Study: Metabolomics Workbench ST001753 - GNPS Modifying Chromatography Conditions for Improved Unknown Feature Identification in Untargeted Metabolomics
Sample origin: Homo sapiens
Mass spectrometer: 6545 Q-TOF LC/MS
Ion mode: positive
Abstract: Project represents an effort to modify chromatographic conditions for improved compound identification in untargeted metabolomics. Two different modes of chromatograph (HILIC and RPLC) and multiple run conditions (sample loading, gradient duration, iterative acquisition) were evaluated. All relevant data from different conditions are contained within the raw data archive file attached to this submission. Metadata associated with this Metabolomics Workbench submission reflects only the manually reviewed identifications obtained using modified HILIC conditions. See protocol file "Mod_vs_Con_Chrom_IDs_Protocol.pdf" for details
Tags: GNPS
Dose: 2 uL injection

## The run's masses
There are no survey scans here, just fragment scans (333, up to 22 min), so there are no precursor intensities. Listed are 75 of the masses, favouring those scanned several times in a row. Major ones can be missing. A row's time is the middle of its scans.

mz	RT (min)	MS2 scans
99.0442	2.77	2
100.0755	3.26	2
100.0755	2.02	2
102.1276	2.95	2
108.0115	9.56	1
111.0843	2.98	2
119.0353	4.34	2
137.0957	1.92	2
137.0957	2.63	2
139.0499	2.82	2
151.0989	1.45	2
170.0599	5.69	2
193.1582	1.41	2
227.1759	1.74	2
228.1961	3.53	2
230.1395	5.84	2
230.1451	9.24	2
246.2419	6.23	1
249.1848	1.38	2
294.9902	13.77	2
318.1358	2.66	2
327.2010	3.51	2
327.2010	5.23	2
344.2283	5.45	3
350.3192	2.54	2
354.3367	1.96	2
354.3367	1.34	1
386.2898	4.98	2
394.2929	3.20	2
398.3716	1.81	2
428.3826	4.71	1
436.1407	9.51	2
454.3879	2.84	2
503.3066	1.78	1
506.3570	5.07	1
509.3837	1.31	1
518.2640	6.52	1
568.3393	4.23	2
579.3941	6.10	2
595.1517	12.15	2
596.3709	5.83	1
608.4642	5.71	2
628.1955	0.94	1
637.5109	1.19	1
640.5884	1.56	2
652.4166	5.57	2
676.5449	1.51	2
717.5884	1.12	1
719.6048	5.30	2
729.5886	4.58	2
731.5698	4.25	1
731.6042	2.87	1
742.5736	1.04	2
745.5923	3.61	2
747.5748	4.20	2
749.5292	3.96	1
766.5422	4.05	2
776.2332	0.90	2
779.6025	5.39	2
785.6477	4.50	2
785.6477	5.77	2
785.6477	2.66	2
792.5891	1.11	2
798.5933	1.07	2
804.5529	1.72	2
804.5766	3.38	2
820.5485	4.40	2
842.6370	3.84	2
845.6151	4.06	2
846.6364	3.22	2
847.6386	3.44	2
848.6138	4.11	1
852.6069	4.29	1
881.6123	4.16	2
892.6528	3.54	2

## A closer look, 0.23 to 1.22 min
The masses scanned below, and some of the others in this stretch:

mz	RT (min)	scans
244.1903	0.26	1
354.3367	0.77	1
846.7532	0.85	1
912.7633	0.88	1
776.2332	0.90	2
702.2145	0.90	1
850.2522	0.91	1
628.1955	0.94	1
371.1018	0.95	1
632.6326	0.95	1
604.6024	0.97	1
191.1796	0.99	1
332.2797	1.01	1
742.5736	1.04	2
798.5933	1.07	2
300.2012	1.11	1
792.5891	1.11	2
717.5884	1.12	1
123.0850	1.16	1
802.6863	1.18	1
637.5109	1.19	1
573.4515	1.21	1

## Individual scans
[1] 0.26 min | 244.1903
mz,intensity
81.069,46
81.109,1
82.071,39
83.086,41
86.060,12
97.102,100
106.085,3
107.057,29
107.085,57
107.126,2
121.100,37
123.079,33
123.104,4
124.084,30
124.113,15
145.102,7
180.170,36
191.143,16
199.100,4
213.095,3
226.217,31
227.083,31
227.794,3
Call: Best ion formula, uncertain: C13H26NO3+.
Assigned peaks:
191.143 C13H19O+ (loss of 2 H2O + NH3)
145.102 C11H13+
124.113 C8H14N+
121.100 C9H13+
107.085 C8H11+
97.102 C7H13+
86.060 C4H8NO+
83.086 C6H11+
81.069 C6H9+
Ranked candidates for C13H25NO3 [M+H]+:
13-amino-13-oxotridecanoic acid, NC(=O)CCCCCCCCCCCC(=O)O (in silico): 0.11
10-oxo-10-(propylamino)decanoic acid, CCCNC(=O)CCCCCCCCC(=O)O: 0.07
9-(butylamino)-9-oxononanoic acid, CCCCNC(=O)CCCCCCCC(=O)O: 0.03
not listed: 0.79

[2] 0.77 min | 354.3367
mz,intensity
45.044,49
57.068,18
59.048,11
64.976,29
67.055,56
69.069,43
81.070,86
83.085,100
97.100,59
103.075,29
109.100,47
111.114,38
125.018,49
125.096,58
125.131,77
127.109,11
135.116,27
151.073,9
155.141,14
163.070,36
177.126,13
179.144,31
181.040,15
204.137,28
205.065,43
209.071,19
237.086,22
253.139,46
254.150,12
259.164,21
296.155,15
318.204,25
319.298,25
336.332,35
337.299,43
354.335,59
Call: Best ion formula, uncertain: C22H44NO2+.

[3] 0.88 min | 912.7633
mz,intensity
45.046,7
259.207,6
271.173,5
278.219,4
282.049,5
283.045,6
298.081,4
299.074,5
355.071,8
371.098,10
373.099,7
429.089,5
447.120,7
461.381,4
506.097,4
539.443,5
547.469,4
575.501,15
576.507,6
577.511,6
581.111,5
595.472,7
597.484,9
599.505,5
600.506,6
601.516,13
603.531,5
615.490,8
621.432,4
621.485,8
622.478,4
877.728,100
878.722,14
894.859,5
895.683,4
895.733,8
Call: Best ion formula, uncertain: C57H102NO7+.
Assigned peaks:
895.733 C57H99O7+ (loss of NH3)
878.722 C56H96NO6+
877.728 C57H97O6+ (loss of H2O + NH3)
603.531 C39H71O4+
601.516 C39H69O4+
599.505 C39H67O4+
597.484 C39H65O4+
595.472 C39H63O4+
575.501 C37H67O4+
539.443 C36H59O3+
259.207 C18H27O+

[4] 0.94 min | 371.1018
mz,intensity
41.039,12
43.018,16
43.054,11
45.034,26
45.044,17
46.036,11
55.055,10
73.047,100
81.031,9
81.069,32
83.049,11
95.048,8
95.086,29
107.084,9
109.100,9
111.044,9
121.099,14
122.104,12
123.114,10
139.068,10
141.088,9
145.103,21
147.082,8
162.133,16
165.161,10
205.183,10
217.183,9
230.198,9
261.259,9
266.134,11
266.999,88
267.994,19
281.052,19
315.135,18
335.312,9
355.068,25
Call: Low-mass fragments fit 95.086 C7H11+, 81.069 C6H9+, 55.055 C4H7+, 45.034 C2H5O+, 43.054 C3H7+, 43.018 C2H3O+, 41.039 C3H5+.

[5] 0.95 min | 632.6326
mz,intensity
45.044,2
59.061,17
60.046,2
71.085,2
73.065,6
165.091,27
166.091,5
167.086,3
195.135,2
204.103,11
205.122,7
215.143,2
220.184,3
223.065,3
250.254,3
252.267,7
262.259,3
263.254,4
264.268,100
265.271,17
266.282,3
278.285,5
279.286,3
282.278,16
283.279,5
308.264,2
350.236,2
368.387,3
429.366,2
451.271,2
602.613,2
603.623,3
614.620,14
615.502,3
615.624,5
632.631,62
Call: Lipid: Cer 18:1;O2/24:0 (C42H83NO3, [M+H-H2O]+). Double-bond positions are not determined.
Assigned peaks:
632.631 precursor
614.620 C42H80NO+ (loss of H2O)
282.278 C18H36NO+
278.285 C19H36N+
264.268 C18H34N+
252.267 C17H34N+
165.091 C10H13O2+
73.065 C4H9O+

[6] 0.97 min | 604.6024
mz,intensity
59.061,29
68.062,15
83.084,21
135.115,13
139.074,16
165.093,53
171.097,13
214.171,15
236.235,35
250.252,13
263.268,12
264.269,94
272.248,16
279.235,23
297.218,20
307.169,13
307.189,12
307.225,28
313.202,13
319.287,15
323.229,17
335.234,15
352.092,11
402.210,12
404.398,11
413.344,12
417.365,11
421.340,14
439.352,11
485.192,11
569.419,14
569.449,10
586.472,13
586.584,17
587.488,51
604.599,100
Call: Fragments are those of a ceramide. Mass fits Cer 40:1;O2, C40H79NO3, as [M+H-H2O]+.
Assigned peaks:
604.599 precursor
319.287 C21H37NO+•
272.248 C20H32+•
264.269 C18H34N+
250.252 C17H32N+
214.171 C16H22+•
83.084 C6H11+

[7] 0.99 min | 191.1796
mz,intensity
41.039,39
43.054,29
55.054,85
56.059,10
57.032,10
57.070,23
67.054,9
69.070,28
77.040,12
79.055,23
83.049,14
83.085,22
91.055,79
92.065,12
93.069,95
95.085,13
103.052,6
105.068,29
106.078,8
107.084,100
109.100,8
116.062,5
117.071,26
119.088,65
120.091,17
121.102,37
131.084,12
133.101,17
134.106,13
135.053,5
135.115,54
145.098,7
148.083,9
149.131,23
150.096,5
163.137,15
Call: Ion formula C14H23+; adduct and structure open.
Assigned peaks:
133.101 C10H13+ (loss of C4H10)
121.102 C9H13+ (loss of C5H10)
109.100 C8H13+ (loss of C6H10)
107.084 C8H11+ (loss of C6H12)
95.085 C7H11+ (loss of C7H12)
93.069 C7H9+ (loss of C7H14)
91.055 C7H7+
83.085 C6H11+
79.055 C6H7+
77.040 C6H5+
69.070 C5H9+
67.054 C5H7+
57.070 C4H9+
55.054 C4H7+
43.054 C3H7+
41.039 C3H5+

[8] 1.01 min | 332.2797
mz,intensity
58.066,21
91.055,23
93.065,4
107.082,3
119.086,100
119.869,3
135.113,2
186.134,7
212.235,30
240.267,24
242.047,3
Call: Low-mass fragments fit 119.086 C9H11+, 91.055 C7H7+, 58.066 C3H8N+.

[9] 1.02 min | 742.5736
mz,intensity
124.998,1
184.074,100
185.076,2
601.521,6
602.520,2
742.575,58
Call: ether phosphatidylcholine; PC O-34:3; C42H80NO7P; [M+H]+.
Assigned peaks:
742.575 precursor
601.521 C39H69O4+
184.074 C5H15NO4P+

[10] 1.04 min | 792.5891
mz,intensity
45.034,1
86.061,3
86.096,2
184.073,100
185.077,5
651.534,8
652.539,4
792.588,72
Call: ether phosphatidylcholine; PC O-38:6; C46H82NO7P; [M+H]+. Sum composition; the individual chains are not resolved.
Assigned peaks:
792.588 precursor
184.073 C5H15NO4P+

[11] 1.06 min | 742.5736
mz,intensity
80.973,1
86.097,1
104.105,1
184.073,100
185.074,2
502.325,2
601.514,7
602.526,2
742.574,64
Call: [M+H]+ of PC O-34:3, C42H80NO7P (rule-based lipid annotation).
Assigned peaks:
742.574 precursor
184.073 C5H15NO4P+

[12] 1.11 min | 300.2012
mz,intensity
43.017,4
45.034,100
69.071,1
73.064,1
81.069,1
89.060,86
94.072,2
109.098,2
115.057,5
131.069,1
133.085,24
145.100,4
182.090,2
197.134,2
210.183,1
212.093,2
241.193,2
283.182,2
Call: Likely Hexaethylene glycol, OCCOCCOCCOCCOCCOCCO or a close isomer (C12H26O7, [M+NH4]+).
Assigned peaks:
145.100 C11H13+
133.085 C6H13O3+
89.060 C4H9O2+
45.034 C2H5O+
43.017 C2H3O+
Ranked candidates for C12H26O7 [M+NH4]+:
Hexaethylene glycol, OCCOCCOCCOCCOCCOCCO: 0.45
not listed: 0.55

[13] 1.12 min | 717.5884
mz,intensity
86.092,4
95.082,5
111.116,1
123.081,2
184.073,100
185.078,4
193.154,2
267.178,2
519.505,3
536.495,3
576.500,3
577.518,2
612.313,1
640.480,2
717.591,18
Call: Fragments are those of a sphingomyelin. Mass fits SM 35:1;O2, C40H81N2O6P, as [M+H]+.
Assigned peaks:
717.591 precursor
184.073 C5H15NO4P+

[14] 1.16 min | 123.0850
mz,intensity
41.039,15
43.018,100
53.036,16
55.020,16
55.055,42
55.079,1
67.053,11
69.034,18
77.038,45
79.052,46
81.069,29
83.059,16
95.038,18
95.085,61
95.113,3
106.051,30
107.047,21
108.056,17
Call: No annotation.

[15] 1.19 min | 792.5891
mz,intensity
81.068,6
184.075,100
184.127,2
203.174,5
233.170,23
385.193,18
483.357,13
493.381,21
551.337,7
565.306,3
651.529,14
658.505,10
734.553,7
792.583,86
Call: [M+H]+ of PC O-38:6, C46H82NO7P (rule-based lipid annotation). Only the total of carbons and double bonds is known.
Assigned peaks:
792.583 precursor
493.381 C30H54O3P+
483.357 C28H52O4P+
184.075 C12H10NO+

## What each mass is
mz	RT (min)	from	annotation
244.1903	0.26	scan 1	tentatively C13H26NO3+
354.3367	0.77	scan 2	tentatively C22H44NO2+
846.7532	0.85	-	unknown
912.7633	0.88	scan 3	tentatively C57H102NO7+
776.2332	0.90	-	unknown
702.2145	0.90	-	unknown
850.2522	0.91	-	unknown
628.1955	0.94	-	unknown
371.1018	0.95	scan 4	unknown
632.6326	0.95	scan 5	Cer 18:1;O2/24:0, C42H83NO3 [M+H-H2O]+
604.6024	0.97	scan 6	Cer 40:1;O2, C40H79NO3 [M+H-H2O]+
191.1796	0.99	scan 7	C14H23+
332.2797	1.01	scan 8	unknown
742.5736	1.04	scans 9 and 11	PC O-34:3, C42H80NO7P [M+H]+
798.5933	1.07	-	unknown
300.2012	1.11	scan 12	likely Hexaethylene glycol or an isomer, C12H26O7 [M+NH4]+, usually a lab contaminant
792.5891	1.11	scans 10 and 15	PC O-38:6, C46H82NO7P [M+H]+
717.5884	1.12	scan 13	SM 35:1;O2, C40H81N2O6P [M+H]+
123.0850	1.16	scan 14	unknown
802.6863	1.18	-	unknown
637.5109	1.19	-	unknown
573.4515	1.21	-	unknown